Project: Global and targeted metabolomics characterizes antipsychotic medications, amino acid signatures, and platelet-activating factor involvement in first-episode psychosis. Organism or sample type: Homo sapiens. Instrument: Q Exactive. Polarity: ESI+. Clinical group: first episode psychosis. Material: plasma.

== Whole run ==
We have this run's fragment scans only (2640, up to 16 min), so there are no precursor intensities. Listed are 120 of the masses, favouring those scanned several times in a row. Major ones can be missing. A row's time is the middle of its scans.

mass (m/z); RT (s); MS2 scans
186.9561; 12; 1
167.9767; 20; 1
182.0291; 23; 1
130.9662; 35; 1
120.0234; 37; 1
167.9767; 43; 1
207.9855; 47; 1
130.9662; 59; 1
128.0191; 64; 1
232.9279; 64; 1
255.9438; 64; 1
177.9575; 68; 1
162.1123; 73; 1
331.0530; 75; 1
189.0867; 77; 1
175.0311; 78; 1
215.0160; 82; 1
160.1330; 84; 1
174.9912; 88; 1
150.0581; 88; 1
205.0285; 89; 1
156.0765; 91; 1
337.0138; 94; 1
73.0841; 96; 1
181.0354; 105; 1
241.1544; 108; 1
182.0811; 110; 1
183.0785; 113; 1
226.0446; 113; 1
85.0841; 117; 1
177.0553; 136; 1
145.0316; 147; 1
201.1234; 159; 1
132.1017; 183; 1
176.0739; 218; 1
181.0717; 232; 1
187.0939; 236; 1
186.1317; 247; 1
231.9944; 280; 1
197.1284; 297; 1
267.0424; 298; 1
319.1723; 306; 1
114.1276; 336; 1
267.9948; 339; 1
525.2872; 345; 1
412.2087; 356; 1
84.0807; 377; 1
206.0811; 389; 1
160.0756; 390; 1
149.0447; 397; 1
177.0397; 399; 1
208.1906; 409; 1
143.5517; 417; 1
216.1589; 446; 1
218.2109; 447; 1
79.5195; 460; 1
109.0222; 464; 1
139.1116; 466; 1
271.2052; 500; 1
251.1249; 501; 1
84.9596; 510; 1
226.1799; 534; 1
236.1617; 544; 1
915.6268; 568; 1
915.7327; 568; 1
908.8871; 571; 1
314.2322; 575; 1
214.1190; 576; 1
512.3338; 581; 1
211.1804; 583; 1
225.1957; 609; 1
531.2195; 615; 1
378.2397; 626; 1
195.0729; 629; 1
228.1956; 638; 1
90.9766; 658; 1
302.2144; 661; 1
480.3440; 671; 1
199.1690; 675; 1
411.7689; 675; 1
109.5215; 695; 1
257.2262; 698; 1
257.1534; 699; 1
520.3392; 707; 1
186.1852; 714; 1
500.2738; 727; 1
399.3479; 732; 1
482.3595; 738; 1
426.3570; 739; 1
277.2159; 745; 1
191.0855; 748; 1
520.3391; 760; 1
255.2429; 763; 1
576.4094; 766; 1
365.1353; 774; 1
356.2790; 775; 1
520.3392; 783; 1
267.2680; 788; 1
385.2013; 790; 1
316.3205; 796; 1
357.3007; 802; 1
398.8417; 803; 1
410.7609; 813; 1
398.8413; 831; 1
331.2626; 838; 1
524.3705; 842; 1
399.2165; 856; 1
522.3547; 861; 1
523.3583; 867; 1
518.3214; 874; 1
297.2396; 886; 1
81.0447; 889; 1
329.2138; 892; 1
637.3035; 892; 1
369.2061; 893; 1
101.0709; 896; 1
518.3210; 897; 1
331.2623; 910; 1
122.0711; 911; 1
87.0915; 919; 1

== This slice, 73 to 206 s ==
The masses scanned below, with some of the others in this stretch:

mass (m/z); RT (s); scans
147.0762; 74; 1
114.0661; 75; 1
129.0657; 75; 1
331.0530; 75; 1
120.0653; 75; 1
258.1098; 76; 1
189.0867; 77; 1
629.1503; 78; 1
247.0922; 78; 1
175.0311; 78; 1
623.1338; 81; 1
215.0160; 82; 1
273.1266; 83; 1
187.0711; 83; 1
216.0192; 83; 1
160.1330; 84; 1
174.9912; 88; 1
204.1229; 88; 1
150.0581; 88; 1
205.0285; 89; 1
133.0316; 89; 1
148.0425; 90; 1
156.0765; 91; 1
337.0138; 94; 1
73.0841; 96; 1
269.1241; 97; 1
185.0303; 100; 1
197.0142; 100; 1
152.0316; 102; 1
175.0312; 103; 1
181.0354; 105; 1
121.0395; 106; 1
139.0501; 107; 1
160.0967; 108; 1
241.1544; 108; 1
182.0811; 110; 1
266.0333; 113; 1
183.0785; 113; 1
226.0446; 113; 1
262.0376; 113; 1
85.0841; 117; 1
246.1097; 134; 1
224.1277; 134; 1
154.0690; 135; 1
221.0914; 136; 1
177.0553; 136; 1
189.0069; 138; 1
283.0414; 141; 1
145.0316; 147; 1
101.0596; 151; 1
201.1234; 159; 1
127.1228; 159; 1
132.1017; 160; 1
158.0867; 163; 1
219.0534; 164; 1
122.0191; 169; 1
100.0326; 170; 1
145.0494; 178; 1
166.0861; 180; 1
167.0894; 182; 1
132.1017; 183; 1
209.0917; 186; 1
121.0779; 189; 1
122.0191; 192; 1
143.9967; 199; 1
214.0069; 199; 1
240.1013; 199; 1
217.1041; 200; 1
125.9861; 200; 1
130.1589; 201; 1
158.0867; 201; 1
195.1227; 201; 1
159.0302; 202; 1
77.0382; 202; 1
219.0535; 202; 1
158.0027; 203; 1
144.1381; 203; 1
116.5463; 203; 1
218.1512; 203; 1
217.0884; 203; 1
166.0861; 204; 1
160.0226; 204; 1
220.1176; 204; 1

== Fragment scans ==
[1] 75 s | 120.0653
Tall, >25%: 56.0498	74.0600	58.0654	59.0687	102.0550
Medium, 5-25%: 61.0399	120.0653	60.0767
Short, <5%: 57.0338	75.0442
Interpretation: Ion C4H10NO3+, likely [M+H]+ of C4H9NO3; structure open. (p = 0.97). Likely class: Carboxylic acids and derivatives.
Candidates for C4H9NO3 [M+H]+, with the chance of each:
  threonine, CC(O)C(N)C(=O)O, p=16%
  other, p=84%
Assigned peaks:
  120.0653 = precursor
  102.0550 = C4H8NO2+
  74.0600 = C3H8NO+
  58.0654 = C3H8N+
  57.0338 = C3H5O+
  56.0498 = C3H6N+

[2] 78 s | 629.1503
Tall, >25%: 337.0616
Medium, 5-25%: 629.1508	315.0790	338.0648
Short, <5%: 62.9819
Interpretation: Formula candidates: C30H29O15+ 0.71. The first would be C30H28O15 as [M+H]+. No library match.

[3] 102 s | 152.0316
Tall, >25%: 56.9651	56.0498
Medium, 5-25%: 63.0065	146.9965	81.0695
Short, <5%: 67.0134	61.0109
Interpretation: Tentative composition C5H7NNaO3+. Another ion of the same compound would help confirm this. Much of the strong signal is not assigned to this ion.

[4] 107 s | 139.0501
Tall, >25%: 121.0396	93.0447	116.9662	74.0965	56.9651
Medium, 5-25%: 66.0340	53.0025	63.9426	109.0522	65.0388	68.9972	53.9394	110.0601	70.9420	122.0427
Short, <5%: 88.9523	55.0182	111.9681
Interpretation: Ion C6H7N2O2+, likely [M+H]+ of C6H6N2O2; structure open. (p = 0.93).
Assigned peaks:
  121.0396 = C6H5N2O+
  93.0447 = C5H5N2+
  68.9972 = C3HO2+
  66.0340 = C4H4N+
  65.0388 = C5H5+
  55.0182 = C3H3O+
  53.0025 = C3HO+

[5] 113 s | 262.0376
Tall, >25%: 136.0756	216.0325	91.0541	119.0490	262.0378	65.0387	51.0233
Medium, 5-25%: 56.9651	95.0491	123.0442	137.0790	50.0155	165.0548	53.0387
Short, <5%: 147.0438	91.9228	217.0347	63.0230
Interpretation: Tentatively tyrosine O-sulfate, NC(Cc1ccc(OS(=O)(=O)O)cc1)C(=O)O (C9H11NO6S, [M+H]+). (p = 0.68). Likely class: Carboxylic acids and derivatives.
Candidates for C9H11NO6S [M+H]+, with the chance of each:
  tyrosine O-sulfate, NC(Cc1ccc(OS(=O)(=O)O)cc1)C(=O)O, p=68%
  other, p=32%
Assigned peaks:
  262.0378 = precursor
  216.0325 = C8H10NO4S+
  165.0548 = C9H9O3+
  136.0756 = C8H10NO+
  123.0442 = C7H7O2+
  119.0490 = C8H7O+
  95.0491 = C6H7O+
  91.0541 = C7H7+
  65.0387 = C5H5+
  53.0387 = C4H5+
  51.0233 = C4H3+

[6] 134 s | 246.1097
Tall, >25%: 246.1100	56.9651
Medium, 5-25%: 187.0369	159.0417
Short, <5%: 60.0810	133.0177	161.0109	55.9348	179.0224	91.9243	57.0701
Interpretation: The ion is C12H17NNaO3+. Another ion of the same compound would help confirm this.

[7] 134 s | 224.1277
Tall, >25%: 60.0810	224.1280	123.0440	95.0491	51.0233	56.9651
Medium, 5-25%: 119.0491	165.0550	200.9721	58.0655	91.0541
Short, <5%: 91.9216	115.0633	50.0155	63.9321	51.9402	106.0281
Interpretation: Tentatively tyrosine betaine, C[N+](C)(C)C(Cc1ccc(O)cc1)C(=O)O (C12H18NO3, [M]+). (p = 0.65). Likely class: Carboxylic acids and derivatives.
Candidates for C12H18NO3 [M]+, with the chance of each:
  tyrosine betaine, C[N+](C)(C)C(Cc1ccc(O)cc1)C(=O)O, p=65%
  other, p=35%
Assigned peaks:
  224.1280 = precursor
  165.0550 = C9H9O3+
  123.0440 = C7H7O2+
  119.0491 = C8H7O+
  106.0281 = C6H4NO+
  95.0491 = C6H7O+
  91.0541 = C7H7+
  60.0810 = C3H10N+
  58.0655 = C3H8N+
  51.0233 = C4H3+

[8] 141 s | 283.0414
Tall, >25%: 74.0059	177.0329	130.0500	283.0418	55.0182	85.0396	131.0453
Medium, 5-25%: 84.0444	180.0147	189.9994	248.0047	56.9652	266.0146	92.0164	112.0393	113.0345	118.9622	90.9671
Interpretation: Ion C8H15N2O5S2+, likely [M+H]+ of C8H14N2O5S2; structure open. (p = 1.00). Likely class: Carboxylic acids and derivatives.
Candidates for C8H14N2O5S2 [M+H]+, with the chance of each:
  NC(CSSCCC(=O)O)C(=O)NCC(=O)O (in silico), p=22%
  other, p=78%
Assigned peaks:
  283.0418 = precursor
  266.0146 = C8H12NO5S2+
  248.0047 = C8H10NO4S2+
  189.9994 = C6H8NO2S2+
  180.0147 = C5H10NO2S2+
  177.0329 = C5H9N2O3S+
  131.0453 = C4H7N2O3+
  130.0500 = C5H8NO3+
  118.9622 = C3H3OS2+
  113.0345 = C4H5N2O2+
  112.0393 = C5H6NO2+
  92.0164 = C2H6NOS+
  90.9671 = C2H3S2+
  85.0396 = C3H5N2O+
  84.0444 = C4H6NO+
  74.0059 = C2H4NS+
  55.0182 = C3H3O+

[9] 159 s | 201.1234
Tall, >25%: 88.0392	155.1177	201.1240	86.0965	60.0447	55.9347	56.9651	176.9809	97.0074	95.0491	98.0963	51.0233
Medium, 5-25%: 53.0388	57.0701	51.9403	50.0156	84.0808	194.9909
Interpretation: Tentatively 2-[(2-oxo-2-piperidin-1-ylethyl)amino]acetic acid, O=C(O)CNCC(=O)N1CCCCC1 (C9H16N2O3, [M+H]+). (p = 0.51).
Candidates for C9H16N2O3 [M+H]+, with the chance of each:
  2-[(2-oxo-2-piperidin-1-ylethyl)amino]acetic acid, O=C(O)CNCC(=O)N1CCCCC1, p=51%
  other, p=49%
Assigned peaks:
  201.1240 = precursor
  155.1177 = C8H15N2O+
  98.0963 = C6H12N+
  95.0491 = C6H7O+
  88.0392 = C3H6NO2+
  86.0965 = C5H12N+
  84.0808 = C5H10N+
  60.0447 = C2H6NO+
  57.0701 = C4H9+
  53.0388 = C4H5+
  51.0233 = C4H3+
  50.0156 = C4H2+•

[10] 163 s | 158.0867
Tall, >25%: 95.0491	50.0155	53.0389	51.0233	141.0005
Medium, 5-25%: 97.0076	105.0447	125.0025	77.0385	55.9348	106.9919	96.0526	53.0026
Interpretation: Formula: undetermined. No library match.

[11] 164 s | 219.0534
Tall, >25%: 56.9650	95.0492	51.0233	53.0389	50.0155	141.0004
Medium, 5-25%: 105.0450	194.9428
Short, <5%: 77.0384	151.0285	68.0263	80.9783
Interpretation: By mass alone: 105.0450 C6H5N2+, 95.0492 C6H7O+, 53.0389 C4H5+, 51.0233 C4H3+. Formula: undetermined. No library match.

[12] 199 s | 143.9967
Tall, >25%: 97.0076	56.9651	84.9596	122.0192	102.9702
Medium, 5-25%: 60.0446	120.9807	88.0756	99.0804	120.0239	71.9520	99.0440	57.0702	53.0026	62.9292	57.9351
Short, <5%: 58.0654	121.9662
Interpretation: Formula: undetermined. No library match.

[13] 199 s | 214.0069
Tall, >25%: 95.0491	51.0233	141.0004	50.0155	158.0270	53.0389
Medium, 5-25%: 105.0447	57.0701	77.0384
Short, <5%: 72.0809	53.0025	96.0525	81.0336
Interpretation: Formula: undetermined. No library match.

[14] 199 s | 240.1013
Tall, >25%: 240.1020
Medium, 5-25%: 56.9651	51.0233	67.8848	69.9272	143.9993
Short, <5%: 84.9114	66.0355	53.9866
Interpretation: The ion is C15H14NO2+. This scan alone may not settle the call.

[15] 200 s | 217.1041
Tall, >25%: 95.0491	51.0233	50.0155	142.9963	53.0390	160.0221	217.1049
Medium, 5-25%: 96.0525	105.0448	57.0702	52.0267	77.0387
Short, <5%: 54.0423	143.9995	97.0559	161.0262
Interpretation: Tentative composition C8H18NaO5+. Another ion of the same compound would help confirm this. (p = 0.74).
Assigned peaks:
  217.1049 = precursor
  95.0491 = C6H7O+
  77.0387 = C6H5+
  57.0702 = C4H9+
  53.0390 = C4H5+
  51.0233 = C4H3+
  50.0155 = C4H2+•

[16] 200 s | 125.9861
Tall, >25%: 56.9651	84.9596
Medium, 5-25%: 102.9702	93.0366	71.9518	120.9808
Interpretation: Likely inorganic or metal-containing ion. (p = 0.80)

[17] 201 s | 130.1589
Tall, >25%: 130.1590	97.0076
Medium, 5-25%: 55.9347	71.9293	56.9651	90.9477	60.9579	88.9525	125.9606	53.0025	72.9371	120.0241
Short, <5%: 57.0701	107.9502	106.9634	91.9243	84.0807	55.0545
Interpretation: Tentative composition C8H20N+. The call may need more than this one scan. Much of the strong signal is not assigned to this ion.

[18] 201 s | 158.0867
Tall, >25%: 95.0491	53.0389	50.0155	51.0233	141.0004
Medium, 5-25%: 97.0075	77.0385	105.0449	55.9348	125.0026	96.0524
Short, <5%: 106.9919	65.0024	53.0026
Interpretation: Formula: undetermined. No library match.

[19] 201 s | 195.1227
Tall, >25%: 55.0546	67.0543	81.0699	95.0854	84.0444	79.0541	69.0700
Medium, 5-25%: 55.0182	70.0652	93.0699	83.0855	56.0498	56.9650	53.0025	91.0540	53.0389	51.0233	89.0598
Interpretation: By mass alone: 89.0598 C4H9O2+, 84.0444 C4H6NO+, 70.0652 C4H8N+, 56.0498 C3H6N+. Possible markers: 84.0444 (glutamate or glutamine fragment), 70.0652 (proline immonium). Formula: undetermined. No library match.

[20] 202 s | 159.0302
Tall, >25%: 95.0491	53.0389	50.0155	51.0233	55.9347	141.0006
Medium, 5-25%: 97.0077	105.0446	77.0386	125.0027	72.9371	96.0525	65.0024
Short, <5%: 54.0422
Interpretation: The ion is C6H8NO2S+. (p = 0.98) Likely class: Benzene and substituted derivatives. The selected precursor is its M+1 isotope peak.

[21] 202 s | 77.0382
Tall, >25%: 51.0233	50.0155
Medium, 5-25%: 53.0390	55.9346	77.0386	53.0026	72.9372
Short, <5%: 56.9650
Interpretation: Tentatively Phenol, Oc1ccccc1 (C6H6O, [M+H-H2O]+). (p = 0.68).
Candidates for C6H6O [M+H-H2O]+, with the chance of each:
  Phenol, Oc1ccccc1, p=68%
  other, p=32%
Assigned peaks:
  77.0386 = precursor
  51.0233 = C4H3+
  50.0155 = C4H2+•

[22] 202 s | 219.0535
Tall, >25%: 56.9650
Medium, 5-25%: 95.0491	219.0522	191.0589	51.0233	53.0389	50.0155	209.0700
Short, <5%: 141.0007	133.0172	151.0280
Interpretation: Precursor loses CO to 191.0589. By mass alone: 95.0491 C6H7O+, 53.0389 C4H5+, 51.0233 C4H3+. Formula: undetermined. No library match.

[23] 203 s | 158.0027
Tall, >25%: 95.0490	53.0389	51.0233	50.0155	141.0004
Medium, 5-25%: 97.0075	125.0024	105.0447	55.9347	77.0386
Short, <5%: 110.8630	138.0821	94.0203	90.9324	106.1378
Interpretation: By mass alone: 51.0233 C4H3+. Formula: undetermined. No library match.

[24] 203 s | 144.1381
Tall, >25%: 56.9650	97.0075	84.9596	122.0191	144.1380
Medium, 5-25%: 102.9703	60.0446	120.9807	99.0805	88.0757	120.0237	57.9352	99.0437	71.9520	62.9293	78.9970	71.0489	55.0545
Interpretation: Tentative composition C8H18NO+. The call may need more than this one scan. Much of the strong signal is not assigned to this ion.

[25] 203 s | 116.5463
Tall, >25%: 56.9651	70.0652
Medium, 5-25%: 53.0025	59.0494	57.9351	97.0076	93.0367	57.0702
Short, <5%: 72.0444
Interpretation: Formula: undetermined. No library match.

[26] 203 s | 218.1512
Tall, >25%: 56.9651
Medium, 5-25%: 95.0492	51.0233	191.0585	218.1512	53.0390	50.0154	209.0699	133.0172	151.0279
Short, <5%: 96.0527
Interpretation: The ion is C12H21NNaO+. Another ion of the same compound would help confirm this. Much of the strong signal is not assigned to this ion.

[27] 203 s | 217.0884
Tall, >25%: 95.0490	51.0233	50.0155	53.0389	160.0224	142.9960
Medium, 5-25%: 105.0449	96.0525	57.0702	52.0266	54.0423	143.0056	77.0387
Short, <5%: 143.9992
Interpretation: By mass alone: 95.0490 C6H7O+, 57.0702 C4H9+, 53.0389 C4H5+, 51.0233 C4H3+. Formula candidates: C10H17O3S+ 0.16. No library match.

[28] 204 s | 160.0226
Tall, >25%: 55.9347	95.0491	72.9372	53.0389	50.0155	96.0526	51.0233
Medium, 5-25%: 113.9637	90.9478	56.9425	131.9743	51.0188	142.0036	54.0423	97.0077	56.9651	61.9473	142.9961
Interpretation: Precursor loses NH3 to 142.9961. Formula: undetermined. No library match.

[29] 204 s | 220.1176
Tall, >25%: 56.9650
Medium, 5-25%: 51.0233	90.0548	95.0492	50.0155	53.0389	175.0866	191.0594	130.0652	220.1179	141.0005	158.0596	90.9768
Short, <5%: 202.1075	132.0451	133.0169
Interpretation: The ion is C9H18NO5+. Much of the strong signal is not assigned to this ion.

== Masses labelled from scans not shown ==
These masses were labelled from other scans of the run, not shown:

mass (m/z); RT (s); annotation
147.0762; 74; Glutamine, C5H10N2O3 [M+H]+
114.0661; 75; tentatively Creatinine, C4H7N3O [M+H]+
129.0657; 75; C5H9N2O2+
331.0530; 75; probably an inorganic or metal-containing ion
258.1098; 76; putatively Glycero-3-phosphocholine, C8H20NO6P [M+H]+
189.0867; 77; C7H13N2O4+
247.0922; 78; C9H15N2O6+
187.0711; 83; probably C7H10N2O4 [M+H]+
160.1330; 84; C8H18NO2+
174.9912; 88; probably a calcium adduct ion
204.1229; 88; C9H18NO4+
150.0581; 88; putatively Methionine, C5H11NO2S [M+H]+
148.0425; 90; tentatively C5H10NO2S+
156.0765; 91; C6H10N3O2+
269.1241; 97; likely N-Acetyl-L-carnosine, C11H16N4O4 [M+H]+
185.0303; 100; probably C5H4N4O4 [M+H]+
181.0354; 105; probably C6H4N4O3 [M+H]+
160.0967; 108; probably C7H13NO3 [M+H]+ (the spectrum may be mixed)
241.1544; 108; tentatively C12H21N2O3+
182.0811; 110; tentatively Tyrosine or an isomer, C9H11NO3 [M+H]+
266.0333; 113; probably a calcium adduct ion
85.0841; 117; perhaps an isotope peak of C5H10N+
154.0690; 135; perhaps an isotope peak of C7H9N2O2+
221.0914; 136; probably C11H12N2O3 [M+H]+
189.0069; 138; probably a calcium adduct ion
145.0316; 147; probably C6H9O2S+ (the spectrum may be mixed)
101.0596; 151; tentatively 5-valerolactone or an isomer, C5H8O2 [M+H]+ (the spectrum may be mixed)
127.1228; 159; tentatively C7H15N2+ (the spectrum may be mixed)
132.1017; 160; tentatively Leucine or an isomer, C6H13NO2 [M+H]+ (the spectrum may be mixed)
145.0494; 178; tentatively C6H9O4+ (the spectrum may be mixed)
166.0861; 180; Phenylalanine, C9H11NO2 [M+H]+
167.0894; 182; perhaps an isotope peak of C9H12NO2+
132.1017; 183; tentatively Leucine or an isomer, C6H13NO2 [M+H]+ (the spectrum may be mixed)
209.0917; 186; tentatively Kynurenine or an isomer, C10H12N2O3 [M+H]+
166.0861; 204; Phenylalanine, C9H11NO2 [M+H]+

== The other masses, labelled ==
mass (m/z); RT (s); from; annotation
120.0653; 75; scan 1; probably C4H9NO3 [M+H]+
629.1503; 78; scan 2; unassigned
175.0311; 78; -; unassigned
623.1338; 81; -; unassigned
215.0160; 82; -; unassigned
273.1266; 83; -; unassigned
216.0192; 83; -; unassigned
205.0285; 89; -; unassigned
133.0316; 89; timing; probably [M+H-NH3]+ of the molecule that gives 150.0581 (putatively Methionine)
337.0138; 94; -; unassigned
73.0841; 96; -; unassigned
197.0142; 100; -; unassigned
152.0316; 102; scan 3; tentatively C5H7NNaO3+ (the spectrum may be mixed)
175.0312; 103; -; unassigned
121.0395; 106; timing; probably [M+H-H2O]+ of the molecule that gives 139.0501 (C6H6N2O2)
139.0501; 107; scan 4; probably C6H6N2O2 [M+H]+
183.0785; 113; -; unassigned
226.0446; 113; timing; probably [M+2Na-H]+ of the molecule that gives 182.0811 (tentatively Tyrosine or an isomer)
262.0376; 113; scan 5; tentatively tyrosine O-sulfate, C9H11NO6S [M+H]+
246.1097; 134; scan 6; probably C12H17NNaO3+
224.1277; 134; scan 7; tentatively tyrosine betaine, C12H18NO3 [M]+
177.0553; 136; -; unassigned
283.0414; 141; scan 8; probably C8H14N2O5S2 [M+H]+
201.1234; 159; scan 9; tentatively 2-[(2-oxo-2-piperidin-1-ylethyl)amino]acetic acid, C9H16N2O3 [M+H]+
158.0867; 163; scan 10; unassigned
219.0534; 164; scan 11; unassigned
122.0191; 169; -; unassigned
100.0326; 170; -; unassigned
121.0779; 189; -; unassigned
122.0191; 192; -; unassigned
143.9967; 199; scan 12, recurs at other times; unassigned (perhaps background, or a peak's tail)
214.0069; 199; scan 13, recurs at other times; unassigned (perhaps background, or a peak's tail)
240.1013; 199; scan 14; probably C15H14NO2+
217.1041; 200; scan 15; tentatively C8H18NaO5+
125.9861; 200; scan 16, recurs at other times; probably an inorganic or metal-containing ion (perhaps background, or a peak's tail)
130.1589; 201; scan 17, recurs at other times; tentatively C8H20N+ (the spectrum may be mixed) (perhaps background, or a peak's tail)
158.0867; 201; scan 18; unassigned
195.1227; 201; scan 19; unassigned
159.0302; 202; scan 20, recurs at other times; perhaps an isotope peak of C6H8NO2S+ (perhaps background, or a peak's tail)
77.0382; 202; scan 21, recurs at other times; tentatively Phenol, C6H6O [M+H-H2O]+ (perhaps background, or a peak's tail)
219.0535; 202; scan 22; unassigned
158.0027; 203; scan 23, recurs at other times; unassigned (perhaps background, or a peak's tail)
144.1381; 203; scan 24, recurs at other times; tentatively C8H18NO+ (the spectrum may be mixed) (perhaps background, or a peak's tail)
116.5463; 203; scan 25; unassigned
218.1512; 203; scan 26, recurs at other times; probably C12H21NNaO+ (the spectrum may be mixed) (perhaps background, or a peak's tail)
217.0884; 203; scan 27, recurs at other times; unassigned (perhaps background, or a peak's tail)
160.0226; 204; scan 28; unassigned
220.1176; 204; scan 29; probably C9H18NO5+ (the spectrum may be mixed)

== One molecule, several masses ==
- At 88 s, 2 masses probably come from one molecule, putatively Methionine (C5H11NO2S): 150.0581 [M+H]+ and 133.0316 [M+H-NH3]+.
- At 107 s, 2 masses probably come from one molecule, C6H6N2O2: 139.0501 [M+H]+ and 121.0395 [M+H-H2O]+.
- At 110 s, 2 masses probably come from one molecule, tentatively Tyrosine or an isomer (C9H11NO3): 182.0811 [M+H]+ and 226.0446 [M+2Na-H]+.